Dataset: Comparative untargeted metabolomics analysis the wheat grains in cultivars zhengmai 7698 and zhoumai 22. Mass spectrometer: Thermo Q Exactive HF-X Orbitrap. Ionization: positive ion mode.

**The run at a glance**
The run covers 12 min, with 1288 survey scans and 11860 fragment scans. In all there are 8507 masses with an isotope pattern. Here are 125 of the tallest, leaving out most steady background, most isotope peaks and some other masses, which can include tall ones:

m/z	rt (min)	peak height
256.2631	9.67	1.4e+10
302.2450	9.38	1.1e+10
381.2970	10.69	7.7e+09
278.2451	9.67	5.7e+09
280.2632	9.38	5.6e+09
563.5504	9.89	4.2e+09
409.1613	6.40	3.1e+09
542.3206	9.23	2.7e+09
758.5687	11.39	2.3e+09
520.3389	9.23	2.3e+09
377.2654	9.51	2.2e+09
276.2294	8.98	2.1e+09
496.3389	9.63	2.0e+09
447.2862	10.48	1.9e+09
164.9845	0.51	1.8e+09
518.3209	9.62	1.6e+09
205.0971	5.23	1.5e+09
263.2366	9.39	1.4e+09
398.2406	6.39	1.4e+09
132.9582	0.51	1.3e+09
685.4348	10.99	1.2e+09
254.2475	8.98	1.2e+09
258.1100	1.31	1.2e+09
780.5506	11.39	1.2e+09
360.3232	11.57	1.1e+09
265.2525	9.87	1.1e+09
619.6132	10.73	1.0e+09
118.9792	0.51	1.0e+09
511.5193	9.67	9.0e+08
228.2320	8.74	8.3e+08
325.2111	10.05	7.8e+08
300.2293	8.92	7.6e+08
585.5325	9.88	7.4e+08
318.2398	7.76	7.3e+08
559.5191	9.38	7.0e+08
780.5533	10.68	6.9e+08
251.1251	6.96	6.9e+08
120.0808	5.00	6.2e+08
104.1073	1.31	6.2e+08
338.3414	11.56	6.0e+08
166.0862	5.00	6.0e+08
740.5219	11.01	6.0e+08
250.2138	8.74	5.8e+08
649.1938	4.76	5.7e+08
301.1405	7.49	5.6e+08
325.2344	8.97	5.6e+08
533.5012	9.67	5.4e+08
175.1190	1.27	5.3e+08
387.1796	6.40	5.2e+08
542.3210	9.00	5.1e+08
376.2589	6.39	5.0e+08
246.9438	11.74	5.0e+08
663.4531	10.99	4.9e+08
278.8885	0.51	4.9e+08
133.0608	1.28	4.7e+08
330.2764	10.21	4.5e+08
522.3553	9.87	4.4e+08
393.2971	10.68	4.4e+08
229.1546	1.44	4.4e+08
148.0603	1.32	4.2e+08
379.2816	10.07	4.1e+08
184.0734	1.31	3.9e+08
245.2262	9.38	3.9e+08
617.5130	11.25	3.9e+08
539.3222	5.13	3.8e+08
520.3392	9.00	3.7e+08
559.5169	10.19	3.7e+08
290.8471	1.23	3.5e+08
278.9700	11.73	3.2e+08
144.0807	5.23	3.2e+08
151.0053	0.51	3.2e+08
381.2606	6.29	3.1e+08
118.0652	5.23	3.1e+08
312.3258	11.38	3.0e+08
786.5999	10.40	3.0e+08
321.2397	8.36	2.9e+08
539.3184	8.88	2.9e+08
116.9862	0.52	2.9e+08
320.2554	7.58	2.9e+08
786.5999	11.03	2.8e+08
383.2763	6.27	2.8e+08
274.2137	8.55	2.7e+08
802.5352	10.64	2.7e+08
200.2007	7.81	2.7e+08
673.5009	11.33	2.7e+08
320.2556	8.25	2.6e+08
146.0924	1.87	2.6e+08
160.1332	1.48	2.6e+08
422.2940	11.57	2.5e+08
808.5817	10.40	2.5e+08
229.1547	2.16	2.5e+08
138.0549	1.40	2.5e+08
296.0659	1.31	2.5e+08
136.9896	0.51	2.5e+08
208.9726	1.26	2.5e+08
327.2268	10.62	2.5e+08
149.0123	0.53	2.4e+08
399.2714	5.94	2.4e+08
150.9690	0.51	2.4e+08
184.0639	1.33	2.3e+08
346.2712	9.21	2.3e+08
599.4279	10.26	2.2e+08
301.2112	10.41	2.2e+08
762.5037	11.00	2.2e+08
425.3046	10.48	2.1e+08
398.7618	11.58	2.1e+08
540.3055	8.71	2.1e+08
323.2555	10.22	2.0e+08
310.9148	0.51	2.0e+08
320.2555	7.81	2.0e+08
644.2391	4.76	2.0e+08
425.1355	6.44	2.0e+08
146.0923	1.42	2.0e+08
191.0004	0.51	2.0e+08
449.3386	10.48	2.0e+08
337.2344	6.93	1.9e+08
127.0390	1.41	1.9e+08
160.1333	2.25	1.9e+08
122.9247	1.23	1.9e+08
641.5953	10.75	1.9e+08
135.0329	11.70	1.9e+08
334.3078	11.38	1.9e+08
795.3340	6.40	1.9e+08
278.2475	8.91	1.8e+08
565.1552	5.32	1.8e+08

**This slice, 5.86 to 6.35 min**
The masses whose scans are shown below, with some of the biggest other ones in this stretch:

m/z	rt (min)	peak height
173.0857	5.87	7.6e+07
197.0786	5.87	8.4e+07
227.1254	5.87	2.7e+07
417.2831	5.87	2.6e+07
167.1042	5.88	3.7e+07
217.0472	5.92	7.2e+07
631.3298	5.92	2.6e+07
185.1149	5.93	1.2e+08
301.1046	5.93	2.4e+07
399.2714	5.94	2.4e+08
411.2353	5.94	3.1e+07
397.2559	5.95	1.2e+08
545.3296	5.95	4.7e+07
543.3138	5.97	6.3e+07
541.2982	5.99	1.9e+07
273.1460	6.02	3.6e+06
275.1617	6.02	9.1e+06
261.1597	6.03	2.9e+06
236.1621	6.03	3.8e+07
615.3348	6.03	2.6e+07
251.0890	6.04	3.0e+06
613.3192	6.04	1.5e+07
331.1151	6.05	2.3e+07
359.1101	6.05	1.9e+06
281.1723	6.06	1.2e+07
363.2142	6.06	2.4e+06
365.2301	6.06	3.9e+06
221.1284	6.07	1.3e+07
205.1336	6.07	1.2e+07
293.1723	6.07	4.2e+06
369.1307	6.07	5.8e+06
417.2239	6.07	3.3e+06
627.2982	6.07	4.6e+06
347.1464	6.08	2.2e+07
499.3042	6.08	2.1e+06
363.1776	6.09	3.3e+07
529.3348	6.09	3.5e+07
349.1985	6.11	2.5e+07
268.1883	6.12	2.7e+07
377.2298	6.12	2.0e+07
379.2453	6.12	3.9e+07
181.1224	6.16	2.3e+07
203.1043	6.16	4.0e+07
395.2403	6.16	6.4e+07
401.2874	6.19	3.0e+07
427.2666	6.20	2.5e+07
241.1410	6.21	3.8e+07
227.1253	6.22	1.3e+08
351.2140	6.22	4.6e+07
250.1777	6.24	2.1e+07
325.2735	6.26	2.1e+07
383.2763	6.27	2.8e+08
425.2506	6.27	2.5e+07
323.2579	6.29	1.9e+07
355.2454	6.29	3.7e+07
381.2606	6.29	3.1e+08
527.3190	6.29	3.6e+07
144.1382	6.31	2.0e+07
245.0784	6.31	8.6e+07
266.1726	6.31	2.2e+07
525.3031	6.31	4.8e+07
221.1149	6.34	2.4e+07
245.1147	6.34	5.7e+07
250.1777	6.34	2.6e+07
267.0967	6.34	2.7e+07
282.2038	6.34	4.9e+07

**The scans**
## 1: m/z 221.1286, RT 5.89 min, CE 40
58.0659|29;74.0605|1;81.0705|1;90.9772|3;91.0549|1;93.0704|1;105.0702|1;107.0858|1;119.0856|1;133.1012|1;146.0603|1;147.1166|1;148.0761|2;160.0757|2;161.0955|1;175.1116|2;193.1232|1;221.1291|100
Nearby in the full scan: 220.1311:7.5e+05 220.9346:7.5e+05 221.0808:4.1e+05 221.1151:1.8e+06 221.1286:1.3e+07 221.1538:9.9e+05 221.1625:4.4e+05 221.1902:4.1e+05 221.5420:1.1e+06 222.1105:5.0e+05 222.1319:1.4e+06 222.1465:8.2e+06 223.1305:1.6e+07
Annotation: C12H17N2O2+; most likely C12H16N2O2 as [M+H]+. No structure assigned.
Annotated peaks: 58.0659 C3H8N+ | 74.0605 C3H8NO+ | 119.0856 C9H11+ | 148.0761 C9H10NO+ loss of C3H7NO | 160.0757 C10H10NO+ loss of C2H7NO | 221.1291 C12H17N2O2+ (precursor)
Chance of each structure for C12H16N2O2 [M+H]+: O=c1cccc2n1CC1CC2CN(CO)C1: 0.62 | CN1CC2CC(C1)C(O)n1c2cccc1=O: 0.06 | something else: 0.32

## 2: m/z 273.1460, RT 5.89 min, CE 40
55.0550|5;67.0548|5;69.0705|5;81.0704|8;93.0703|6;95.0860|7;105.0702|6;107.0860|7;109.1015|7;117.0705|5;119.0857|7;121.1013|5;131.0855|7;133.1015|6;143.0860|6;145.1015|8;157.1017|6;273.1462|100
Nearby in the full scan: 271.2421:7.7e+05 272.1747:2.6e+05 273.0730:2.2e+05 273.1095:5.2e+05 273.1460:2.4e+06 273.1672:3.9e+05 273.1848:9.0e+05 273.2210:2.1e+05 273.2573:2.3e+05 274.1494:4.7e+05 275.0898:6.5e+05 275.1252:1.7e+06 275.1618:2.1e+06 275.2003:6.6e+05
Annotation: C15H22NaO3+; most likely C15H22O3 as [M+Na]+. No structure assigned. The spectrum may be mixed.
Annotated peaks: 55.0550 C4H7+ | 67.0548 C5H7+ | 69.0705 C5H9+ | 81.0704 C6H9+ | 93.0703 C7H9+ | 95.0860 C7H11+ | 105.0702 C8H9+ | 107.0860 C8H11+ | 109.1015 C8H13+ | 117.0705 C9H9+ | 119.0857 C9H11+ | 121.1013 C9H13+ | 131.0855 C10H11+ | 133.1015 C10H13+ | 143.0860 C11H11+ | 145.1015 C11H13+ | 157.1017 C12H13+ | 273.1462 C15H22NaO3+ (precursor)

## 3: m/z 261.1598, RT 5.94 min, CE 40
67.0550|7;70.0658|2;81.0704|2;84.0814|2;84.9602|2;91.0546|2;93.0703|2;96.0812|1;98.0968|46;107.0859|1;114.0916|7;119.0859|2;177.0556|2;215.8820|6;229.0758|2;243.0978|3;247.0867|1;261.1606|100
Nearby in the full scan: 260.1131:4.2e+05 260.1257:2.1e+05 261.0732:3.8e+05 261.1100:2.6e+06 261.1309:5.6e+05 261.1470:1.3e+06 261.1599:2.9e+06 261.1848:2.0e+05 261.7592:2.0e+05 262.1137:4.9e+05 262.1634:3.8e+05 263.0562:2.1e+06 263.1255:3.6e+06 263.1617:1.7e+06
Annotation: C15H21N2O2+; most likely C15H20N2O2 as [M+H]+. No structure assigned.
Annotated peaks: 67.0550 C5H7+ | 81.0704 C6H9+ | 84.0814 C5H10N+ | 93.0703 C7H9+ | 98.0968 C6H12N+ | 114.0916 C6H12NO+ | 261.1606 C15H21N2O2+ (precursor)

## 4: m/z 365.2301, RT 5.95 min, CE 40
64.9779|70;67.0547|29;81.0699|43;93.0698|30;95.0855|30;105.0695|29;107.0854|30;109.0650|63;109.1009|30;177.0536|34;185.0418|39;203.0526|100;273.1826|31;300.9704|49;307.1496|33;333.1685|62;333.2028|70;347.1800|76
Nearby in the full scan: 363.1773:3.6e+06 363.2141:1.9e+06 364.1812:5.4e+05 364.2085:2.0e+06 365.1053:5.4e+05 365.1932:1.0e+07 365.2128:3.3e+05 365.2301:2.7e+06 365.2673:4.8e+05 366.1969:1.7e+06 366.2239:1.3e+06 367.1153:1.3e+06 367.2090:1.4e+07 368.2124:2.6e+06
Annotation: Fragments with one fitting formula: 109.1009 C8H13+, 109.0650 C7H9O+, 107.0854 C8H11+, 105.0695 C8H9+, 95.0855 C7H11+, 93.0698 C7H9+, 81.0699 C6H9+, 67.0547 C5H7+. The spectrum may be mixed.

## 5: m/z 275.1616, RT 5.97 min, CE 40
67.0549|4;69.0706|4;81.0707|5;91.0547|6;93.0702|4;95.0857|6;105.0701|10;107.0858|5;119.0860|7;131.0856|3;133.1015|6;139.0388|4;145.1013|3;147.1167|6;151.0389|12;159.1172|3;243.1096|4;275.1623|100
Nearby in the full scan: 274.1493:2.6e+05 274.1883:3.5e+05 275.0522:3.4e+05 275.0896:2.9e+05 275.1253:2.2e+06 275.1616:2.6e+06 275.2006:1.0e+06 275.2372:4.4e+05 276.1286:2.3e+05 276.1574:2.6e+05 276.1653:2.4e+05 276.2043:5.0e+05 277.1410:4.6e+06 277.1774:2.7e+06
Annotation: Best ion formula, uncertain: C15H24NaO3+. This ion alone may not settle the call. The spectrum may be mixed.
Annotated peaks: 67.0549 C5H7+ | 69.0706 C5H9+ | 81.0707 C6H9+ | 91.0547 C7H7+ | 93.0702 C7H9+ | 95.0857 C7H11+ | 105.0701 C8H9+ | 107.0858 C8H11+ | 119.0860 C9H11+ | 131.0856 C10H11+ | 133.1015 C10H13+ | 139.0388 C7H7O3+ | 145.1013 C11H13+ | 147.1167 C11H15+ | 159.1172 C12H15+ | 275.1623 C15H24NaO3+ (precursor)

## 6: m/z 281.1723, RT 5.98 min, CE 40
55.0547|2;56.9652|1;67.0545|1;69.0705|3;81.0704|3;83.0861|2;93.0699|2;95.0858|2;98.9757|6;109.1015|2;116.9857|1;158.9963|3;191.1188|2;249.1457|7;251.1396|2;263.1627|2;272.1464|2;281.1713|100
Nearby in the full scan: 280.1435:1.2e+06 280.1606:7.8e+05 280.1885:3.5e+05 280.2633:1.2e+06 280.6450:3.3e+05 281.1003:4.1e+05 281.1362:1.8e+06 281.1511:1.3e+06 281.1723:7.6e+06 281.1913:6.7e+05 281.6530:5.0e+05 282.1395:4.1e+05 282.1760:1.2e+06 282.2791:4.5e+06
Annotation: Neutral losses: H2O to 263.1627, CH4O to 249.1457. Fragments with one fitting formula: 109.1015 C8H13+, 95.0858 C7H11+, 83.0861 C6H11+, 81.0704 C6H9+, 69.0705 C5H9+, 67.0545 C5H7+, 55.0547 C4H7+.

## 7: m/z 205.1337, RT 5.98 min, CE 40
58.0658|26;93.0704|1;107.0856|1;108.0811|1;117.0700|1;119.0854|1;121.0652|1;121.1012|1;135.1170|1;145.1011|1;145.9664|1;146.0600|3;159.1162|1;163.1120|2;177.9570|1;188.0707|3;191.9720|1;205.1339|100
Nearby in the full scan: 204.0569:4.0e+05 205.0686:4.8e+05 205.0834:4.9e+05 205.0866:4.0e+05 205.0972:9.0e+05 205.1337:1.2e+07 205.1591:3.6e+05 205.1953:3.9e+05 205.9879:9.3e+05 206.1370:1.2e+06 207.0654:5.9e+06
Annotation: C12H17N2O+; most likely C12H16N2O as [M+H]+. No structure assigned.
Annotated peaks: 58.0658 C3H8N+ | 135.1170 C10H15+ loss of C2H2N2O | 145.1011 C11H13+ loss of CH4N2O | 146.0600 C9H8NO+ loss of C3H9N | 163.1120 C11H15O+ loss of CH2N2 | 205.1339 C12H17N2O+ (precursor)
Chance of each structure for C12H16N2O [M+H]+: N-Methylcytisine, CN1CC2CC(C1)c1cccc(=O)n1C2: 0.16 | something else: 0.84

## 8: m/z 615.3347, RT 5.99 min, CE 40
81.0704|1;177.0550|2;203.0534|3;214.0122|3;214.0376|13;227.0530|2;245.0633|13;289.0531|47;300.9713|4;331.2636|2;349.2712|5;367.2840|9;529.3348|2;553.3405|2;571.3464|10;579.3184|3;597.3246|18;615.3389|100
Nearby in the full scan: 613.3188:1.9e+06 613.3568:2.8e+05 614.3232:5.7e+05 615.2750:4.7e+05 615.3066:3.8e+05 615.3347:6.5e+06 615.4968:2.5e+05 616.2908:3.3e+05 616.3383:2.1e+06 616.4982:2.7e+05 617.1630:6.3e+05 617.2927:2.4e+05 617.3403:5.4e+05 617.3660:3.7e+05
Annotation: C29H52NaO12+; most likely C29H52O12 as [M+Na]+. No structure assigned.
Annotated peaks: 177.0550 C10H9O3+ | 203.0534 C6H12NaO6+ | 227.0530 C8H12NaO6+ | 245.0633 C8H14NaO7+ | 289.0531 C9H14NaO9+ | 349.2712 C20H38NaO3+ | 571.3464 C28H52NaO10+ loss of CO2 | 597.3246 C29H50NaO11+ loss of H2O | 615.3389 C29H52NaO12+ (precursor)

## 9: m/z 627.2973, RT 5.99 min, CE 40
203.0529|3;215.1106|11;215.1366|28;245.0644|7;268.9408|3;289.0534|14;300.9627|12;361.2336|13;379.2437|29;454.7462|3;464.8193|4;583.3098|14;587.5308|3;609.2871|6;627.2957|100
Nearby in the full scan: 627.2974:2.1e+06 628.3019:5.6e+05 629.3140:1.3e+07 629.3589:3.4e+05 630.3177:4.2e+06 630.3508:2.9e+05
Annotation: Neutral losses: H2O to 609.2871, CO2 to 583.3098.

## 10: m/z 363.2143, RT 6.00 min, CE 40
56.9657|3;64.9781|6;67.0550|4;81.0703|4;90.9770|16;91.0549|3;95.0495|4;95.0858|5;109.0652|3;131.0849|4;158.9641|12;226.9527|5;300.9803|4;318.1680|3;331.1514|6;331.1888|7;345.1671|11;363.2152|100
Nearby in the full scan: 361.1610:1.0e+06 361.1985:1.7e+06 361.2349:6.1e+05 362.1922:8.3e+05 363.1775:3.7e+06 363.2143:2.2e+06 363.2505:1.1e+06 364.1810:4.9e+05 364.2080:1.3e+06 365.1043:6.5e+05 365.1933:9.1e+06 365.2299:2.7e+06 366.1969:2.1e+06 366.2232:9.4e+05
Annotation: Neutral losses: CH4O to 331.1888. Fragments with one fitting formula: 109.0652 C7H9O+, 95.0858 C7H11+, 95.0495 C6H7O+, 91.0549 C7H7+, 81.0703 C6H9+, 67.0550 C5H7+. Often a marker: 91.0549 (benzyl or tropylium); isomers are possible. The spectrum may be mixed.

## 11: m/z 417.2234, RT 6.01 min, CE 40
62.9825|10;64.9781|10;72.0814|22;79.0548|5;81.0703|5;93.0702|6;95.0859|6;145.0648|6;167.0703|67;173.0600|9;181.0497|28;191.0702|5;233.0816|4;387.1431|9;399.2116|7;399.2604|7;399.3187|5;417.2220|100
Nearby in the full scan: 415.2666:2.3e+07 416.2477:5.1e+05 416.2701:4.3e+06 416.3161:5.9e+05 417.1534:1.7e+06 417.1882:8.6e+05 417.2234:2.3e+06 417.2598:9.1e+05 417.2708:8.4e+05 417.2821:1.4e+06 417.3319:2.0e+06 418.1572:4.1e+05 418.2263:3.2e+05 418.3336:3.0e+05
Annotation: Fragments with one fitting formula: 95.0859 C7H11+, 93.0702 C7H9+, 81.0703 C6H9+, 79.0548 C6H7+, 72.0814 C4H10N+. The spectrum may be mixed.

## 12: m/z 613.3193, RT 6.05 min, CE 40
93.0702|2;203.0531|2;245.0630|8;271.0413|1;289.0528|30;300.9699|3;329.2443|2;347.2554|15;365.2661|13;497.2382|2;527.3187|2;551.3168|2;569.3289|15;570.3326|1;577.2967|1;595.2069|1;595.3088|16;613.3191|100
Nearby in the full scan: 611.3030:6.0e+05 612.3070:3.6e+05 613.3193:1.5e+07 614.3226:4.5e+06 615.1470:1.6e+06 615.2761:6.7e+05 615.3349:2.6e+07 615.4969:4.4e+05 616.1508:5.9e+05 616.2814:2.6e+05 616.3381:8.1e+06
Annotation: C29H50NaO12+; most likely C29H50O12 as [M+Na]+. No structure assigned.
Annotated peaks: 93.0702 C7H9+ | 203.0531 C6H12NaO6+ | 245.0630 C8H14NaO7+ | 289.0528 C9H14NaO9+ | 347.2554 C20H36NaO3+ | 365.2661 C20H38NaO4+ | 497.2382 C23H38NaO10+ | 527.3187 C26H48NaO9+ loss of C3H2O3 | 569.3289 C28H50NaO10+ loss of CO2 | 595.3088 C29H48NaO11+ loss of H2O | 613.3191 C29H50NaO12+ (precursor)

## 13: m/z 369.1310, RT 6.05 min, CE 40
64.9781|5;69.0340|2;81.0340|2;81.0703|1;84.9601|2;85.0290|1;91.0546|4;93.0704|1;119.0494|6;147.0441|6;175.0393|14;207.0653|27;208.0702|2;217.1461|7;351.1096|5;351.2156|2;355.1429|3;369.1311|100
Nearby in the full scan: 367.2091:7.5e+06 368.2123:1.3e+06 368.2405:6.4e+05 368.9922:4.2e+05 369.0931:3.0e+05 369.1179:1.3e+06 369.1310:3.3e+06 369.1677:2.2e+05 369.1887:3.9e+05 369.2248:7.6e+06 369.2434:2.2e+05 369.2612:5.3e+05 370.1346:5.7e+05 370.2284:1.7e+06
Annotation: Best ion formula, uncertain: C19H22NaO6+. The call may need more than this one scan. The spectrum may be mixed.
Annotated peaks: 69.0340 C4H5O+ | 81.0340 C5H5O+ | 81.0703 C6H9+ | 85.0290 C4H5O2+ | 91.0546 C7H7+ | 93.0704 C7H9+ | 119.0494 C8H7O+ | 147.0441 C9H7O2+ | 175.0393 C10H7O3+ | 207.0653 C11H11O4+ | 369.1311 C19H22NaO6+ (precursor)
Chance of each structure for C19H22O6 [M+Na]+: CCC(C)C(=O)OC1c2c(ccc3ccc(=O)oc23)OC(C)(C)C1O: 0.06 | CC(C)CC(=O)OC1c2c(ccc3ccc(=O)oc23)OC(C)(C)C1O: 0.03 | CCC(C)C(=O)OC1C(O)c2c(ccc3ccc(=O)oc23)OC1(C)C: 0.03 | something else: 0.88

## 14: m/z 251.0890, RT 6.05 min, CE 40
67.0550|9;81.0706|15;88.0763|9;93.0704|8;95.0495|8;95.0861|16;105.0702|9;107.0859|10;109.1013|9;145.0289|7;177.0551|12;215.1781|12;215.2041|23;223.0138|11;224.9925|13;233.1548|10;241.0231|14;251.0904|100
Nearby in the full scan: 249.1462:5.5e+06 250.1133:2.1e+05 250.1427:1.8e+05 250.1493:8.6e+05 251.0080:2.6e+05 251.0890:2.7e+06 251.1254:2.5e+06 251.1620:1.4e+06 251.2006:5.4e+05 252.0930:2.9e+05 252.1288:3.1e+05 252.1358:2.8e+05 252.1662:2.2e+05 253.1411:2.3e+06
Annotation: Best ion formula, uncertain: C11H16NaO5+. This ion alone may not settle the call. The spectrum may be mixed.
Annotated peaks: 67.0550 C5H7+ | 81.0706 C6H9+ | 93.0704 C7H9+ | 95.0495 C6H7O+ | 95.0861 C7H11+ | 105.0702 C8H9+ | 107.0859 C8H11+ | 109.1013 C8H13+ | 145.0289 C9H5O2+ | 177.0551 C10H9O3+ | 251.0904 C11H16NaO5+ (precursor)

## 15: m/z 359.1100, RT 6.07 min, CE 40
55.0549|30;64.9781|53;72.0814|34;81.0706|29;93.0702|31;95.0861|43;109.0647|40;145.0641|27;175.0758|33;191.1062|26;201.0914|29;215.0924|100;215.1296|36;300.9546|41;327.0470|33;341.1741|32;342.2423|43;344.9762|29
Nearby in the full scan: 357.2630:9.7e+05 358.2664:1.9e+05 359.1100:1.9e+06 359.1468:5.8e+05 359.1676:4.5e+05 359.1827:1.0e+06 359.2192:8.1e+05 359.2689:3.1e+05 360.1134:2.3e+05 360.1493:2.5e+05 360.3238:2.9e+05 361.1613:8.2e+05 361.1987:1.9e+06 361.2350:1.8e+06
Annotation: Best ion formula, uncertain: C17H20NaO7+. This ion alone may not settle the call. The spectrum may be mixed.
Annotated peaks: 55.0549 C4H7+ | 81.0706 C6H9+ | 93.0702 C7H9+ | 95.0861 C7H11+ | 109.0647 C7H9O+ | 175.0758 C11H11O2+ | 191.1062 C12H15O2+ | 201.0914 C13H13O2+ | 215.0924 C10H15O5+

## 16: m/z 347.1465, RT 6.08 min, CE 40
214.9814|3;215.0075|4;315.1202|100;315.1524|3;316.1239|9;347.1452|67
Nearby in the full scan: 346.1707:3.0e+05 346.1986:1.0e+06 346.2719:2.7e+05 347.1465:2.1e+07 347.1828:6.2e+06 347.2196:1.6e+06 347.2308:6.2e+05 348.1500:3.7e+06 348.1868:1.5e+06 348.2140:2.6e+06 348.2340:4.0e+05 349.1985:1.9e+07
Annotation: Neutral losses: CH4O to 315.1202.

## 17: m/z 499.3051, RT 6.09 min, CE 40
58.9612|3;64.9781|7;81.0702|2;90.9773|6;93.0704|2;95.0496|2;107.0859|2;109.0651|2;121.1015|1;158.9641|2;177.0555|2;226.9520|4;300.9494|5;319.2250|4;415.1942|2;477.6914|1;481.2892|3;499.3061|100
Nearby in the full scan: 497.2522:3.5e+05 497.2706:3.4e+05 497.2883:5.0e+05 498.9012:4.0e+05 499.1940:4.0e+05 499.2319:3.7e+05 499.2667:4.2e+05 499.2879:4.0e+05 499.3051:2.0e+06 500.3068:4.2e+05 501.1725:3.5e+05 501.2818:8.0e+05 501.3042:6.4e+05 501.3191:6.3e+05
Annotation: Fragments with one fitting formula: 121.1015 C9H13+, 109.0651 C7H9O+, 107.0859 C8H11+, 95.0496 C6H7O+, 93.0704 C7H9+, 81.0702 C6H9+.

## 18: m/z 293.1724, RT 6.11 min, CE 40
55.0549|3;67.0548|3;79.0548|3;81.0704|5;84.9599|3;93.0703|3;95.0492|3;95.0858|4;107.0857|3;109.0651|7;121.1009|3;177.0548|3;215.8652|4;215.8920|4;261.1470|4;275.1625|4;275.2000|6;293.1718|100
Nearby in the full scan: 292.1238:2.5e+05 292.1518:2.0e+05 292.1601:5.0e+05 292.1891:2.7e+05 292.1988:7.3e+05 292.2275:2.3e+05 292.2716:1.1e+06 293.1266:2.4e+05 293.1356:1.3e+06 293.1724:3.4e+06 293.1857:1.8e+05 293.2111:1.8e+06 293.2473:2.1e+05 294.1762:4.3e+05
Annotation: C15H26NaO4+; most likely C15H26O4 as [M+Na]+. No structure assigned. The spectrum may be mixed.
Annotated peaks: 55.0549 C4H7+ | 67.0548 C5H7+ | 79.0548 C6H7+ | 81.0704 C6H9+ | 93.0703 C7H9+ | 95.0492 C6H7O+ | 95.0858 C7H11+ | 107.0857 C8H11+ | 109.0651 C7H9O+ | 121.1009 C9H13+ | 261.1470 C14H22NaO3+ loss of CH4O | 275.1625 C15H24NaO3+ loss of H2O | 293.1718 C15H26NaO4+ (precursor)

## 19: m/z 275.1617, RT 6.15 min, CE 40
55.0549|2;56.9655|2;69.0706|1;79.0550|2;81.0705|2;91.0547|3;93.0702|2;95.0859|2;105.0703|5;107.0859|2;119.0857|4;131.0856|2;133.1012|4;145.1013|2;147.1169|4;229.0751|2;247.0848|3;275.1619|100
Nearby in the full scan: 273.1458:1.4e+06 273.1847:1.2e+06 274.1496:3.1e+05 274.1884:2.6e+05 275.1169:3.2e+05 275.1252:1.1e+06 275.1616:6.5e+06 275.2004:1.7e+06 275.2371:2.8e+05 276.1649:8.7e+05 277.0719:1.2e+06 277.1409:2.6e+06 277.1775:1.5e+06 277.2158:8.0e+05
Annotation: Best ion formula, uncertain: C15H24NaO3+. This ion alone may not settle the call.
Annotated peaks: 55.0549 C4H7+ | 69.0706 C5H9+ | 79.0550 C6H7+ | 81.0705 C6H9+ | 91.0547 C7H7+ | 93.0702 C7H9+ | 95.0859 C7H11+ | 105.0703 C8H9+ | 107.0859 C8H11+ | 119.0857 C9H11+ | 131.0856 C10H11+ | 133.1012 C10H13+ | 145.1013 C11H13+ | 147.1169 C11H15+ | 275.1619 C15H24NaO3+ (precursor)

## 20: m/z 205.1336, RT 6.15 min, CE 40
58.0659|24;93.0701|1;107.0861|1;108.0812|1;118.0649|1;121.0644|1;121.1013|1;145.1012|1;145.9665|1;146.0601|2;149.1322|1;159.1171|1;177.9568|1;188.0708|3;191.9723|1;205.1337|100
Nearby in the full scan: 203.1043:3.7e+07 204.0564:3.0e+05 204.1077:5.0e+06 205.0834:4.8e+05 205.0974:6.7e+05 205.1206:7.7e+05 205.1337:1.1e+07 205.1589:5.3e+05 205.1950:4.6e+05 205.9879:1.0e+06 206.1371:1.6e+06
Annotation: C12H17N2O+; most likely C12H16N2O as [M+H]+. No structure assigned.
Annotated peaks: 58.0659 C3H8N+ | 146.0601 C9H8NO+ loss of C3H9N | 205.1337 C12H17N2O+ (precursor)
Chance of each structure for C12H16N2O [M+H]+: N-Methylcytisine, CN1CC2CC(C1)c1cccc(=O)n1C2: 0.17 | something else: 0.83

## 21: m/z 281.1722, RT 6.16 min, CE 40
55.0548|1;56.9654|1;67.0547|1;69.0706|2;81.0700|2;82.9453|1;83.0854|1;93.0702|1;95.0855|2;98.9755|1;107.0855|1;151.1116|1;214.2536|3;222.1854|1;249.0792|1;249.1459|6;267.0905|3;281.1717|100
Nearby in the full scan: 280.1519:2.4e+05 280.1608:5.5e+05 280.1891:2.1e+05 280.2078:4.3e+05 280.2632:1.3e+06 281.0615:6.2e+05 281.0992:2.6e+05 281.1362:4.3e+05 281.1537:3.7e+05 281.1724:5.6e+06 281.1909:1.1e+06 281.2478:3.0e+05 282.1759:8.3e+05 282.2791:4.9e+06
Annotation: C14H26NaO4+; most likely C14H26O4 as [M+Na]+. No structure assigned.
Annotated peaks: 55.0548 C4H7+ | 67.0547 C5H7+ | 69.0706 C5H9+ | 81.0700 C6H9+ | 83.0854 C6H11+ | 93.0702 C7H9+ | 95.0855 C7H11+ | 107.0855 C8H11+ | 151.1116 C10H15O+ | 249.1459 C13H22NaO3+ loss of CH4O | 281.1717 C14H26NaO4+ (precursor)
Chance of each structure for C14H26O4 [M+Na]+: Tetradecanedioic acid, O=C(O)CCCCCCCCCCCCC(=O)O: 0.08 | something else: 0.92

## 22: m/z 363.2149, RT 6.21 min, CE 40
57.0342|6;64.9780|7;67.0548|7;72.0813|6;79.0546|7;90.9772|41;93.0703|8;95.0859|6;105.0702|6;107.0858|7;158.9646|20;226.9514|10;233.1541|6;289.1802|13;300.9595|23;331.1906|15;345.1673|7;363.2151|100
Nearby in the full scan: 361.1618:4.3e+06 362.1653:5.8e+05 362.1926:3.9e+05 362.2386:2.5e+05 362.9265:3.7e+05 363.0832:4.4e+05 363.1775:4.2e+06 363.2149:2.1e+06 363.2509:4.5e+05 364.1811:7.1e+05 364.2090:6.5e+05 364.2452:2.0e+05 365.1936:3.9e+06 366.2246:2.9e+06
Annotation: Best ion formula, uncertain: C19H32NaO5+. This ion alone may not settle the call. The spectrum may be mixed.

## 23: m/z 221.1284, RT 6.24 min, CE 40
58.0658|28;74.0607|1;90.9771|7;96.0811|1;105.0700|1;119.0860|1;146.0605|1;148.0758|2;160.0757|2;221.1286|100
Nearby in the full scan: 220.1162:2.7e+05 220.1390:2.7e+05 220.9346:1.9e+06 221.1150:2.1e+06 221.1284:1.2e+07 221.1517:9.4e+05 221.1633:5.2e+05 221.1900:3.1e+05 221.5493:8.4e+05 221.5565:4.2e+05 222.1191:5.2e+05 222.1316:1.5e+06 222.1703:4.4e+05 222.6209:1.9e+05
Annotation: [M+H]+ of C12H16N2O2; best candidate, uncertain: O=c1cccc2n1CC1CC2CN(CO)C1.
Annotated peaks: 58.0658 C3H8N+ | 148.0758 C9H10NO+ loss of C3H7NO | 160.0757 C10H10NO+ loss of C2H7NO | 221.1286 C12H17N2O2+ (precursor)
Chance of each structure for C12H16N2O2 [M+H]+: O=c1cccc2n1CC1CC2CN(CO)C1: 0.52 | CN1CC2CC(C1)C(O)n1c2cccc1=O: 0.06 | something else: 0.42

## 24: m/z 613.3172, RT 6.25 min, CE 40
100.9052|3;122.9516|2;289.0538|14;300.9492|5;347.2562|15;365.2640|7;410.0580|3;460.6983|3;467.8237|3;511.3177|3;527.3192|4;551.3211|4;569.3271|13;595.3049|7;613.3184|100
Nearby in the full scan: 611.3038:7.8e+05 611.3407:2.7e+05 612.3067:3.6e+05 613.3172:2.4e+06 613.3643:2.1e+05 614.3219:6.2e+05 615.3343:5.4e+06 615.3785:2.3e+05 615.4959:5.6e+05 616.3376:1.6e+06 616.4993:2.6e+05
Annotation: Neutral losses: CO2 to 569.3271, C3H2O3 to 527.3192.

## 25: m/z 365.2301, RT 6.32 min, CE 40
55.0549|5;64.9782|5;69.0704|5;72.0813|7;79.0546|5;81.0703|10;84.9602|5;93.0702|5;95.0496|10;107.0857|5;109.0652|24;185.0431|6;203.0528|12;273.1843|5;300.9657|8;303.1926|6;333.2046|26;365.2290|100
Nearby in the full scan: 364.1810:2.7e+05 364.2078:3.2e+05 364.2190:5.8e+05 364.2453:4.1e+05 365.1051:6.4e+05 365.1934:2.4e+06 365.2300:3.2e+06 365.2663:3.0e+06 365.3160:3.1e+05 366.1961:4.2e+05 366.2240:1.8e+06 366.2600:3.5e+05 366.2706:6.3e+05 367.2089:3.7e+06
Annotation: The ion is C19H34NaO5+. This ion alone may not settle the call.
Annotated peaks: 55.0549 C4H7+ | 69.0704 C5H9+ | 79.0546 C6H7+ | 81.0703 C6H9+ | 93.0702 C7H9+ | 95.0496 C6H7O+ | 107.0857 C8H11+ | 109.0652 C7H9O+ | 185.0431 C6H10NaO5+ | 303.1926 C17H28NaO3+ loss of C2H6O2 | 333.2046 C18H30NaO4+ loss of CH4O | 365.2290 C19H34NaO5+ (precursor)

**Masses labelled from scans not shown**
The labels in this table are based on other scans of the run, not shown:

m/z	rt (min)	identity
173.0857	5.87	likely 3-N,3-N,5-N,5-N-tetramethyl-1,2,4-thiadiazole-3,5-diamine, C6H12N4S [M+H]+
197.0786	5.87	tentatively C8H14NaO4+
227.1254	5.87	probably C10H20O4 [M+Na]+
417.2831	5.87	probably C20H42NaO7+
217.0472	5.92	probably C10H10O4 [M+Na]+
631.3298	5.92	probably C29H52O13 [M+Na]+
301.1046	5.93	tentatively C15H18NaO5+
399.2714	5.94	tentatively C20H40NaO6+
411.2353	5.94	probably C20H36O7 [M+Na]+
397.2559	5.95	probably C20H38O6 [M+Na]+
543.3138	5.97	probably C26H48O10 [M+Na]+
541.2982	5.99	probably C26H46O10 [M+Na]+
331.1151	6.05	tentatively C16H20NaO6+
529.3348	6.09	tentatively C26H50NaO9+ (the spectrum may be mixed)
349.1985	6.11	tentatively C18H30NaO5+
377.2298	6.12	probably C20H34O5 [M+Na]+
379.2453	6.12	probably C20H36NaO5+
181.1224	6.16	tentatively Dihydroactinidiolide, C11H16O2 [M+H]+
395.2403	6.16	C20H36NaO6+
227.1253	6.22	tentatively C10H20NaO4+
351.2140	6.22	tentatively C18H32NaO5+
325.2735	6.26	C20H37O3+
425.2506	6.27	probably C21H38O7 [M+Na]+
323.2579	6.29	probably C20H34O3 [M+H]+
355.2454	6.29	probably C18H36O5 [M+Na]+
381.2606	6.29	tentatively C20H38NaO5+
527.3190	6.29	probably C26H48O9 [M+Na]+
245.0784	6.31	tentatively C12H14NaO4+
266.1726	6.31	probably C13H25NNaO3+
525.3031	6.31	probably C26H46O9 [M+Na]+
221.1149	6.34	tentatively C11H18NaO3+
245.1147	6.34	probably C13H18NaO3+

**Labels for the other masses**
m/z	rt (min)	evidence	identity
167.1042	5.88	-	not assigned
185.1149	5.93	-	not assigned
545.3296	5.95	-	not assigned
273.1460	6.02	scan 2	probably C15H22O3 [M+Na]+ (the spectrum may be mixed)
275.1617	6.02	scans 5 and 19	tentatively C15H24NaO3+ (the spectrum may be mixed)
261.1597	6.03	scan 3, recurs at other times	probably C15H20N2O2 [M+H]+ (perhaps background, or a peak's tail)
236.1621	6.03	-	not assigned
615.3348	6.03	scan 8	probably C29H52O12 [M+Na]+
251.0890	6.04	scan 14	tentatively C11H16NaO5+ (the spectrum may be mixed)
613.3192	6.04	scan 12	probably C29H50O12 [M+Na]+
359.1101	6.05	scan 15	tentatively C17H20NaO7+ (the spectrum may be mixed)
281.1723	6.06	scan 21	probably C14H26O4 [M+Na]+
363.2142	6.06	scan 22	tentatively C19H32NaO5+ (the spectrum may be mixed)
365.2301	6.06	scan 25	probably C19H34NaO5+
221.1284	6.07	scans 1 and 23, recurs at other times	tentatively O=c1cccc2n1CC1CC2CN(CO)C1, C12H16N2O2 [M+H]+ (perhaps background, or a peak's tail)
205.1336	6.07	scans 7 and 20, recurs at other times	probably C12H16N2O [M+H]+ (perhaps background, or a peak's tail)
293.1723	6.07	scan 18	probably C15H26O4 [M+Na]+ (the spectrum may be mixed)
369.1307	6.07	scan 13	tentatively C19H22NaO6+ (the spectrum may be mixed)
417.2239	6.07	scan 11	not assigned
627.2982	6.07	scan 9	not assigned
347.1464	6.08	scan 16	not assigned
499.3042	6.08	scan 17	not assigned
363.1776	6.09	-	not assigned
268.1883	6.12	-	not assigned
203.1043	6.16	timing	probably [M+Na]+ of the molecule that gives 181.1224 (tentatively Dihydroactinidiolide)
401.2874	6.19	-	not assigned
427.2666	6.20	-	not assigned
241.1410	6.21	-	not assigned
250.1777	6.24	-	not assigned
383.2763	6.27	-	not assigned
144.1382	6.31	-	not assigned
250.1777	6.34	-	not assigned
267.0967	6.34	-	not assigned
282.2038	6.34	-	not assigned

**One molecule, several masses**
- At 6.16 min, 2 masses probably come from one molecule, tentatively Dihydroactinidiolide (C11H16O2): 181.1224 [M+H]+ and 203.1043 [M+Na]+.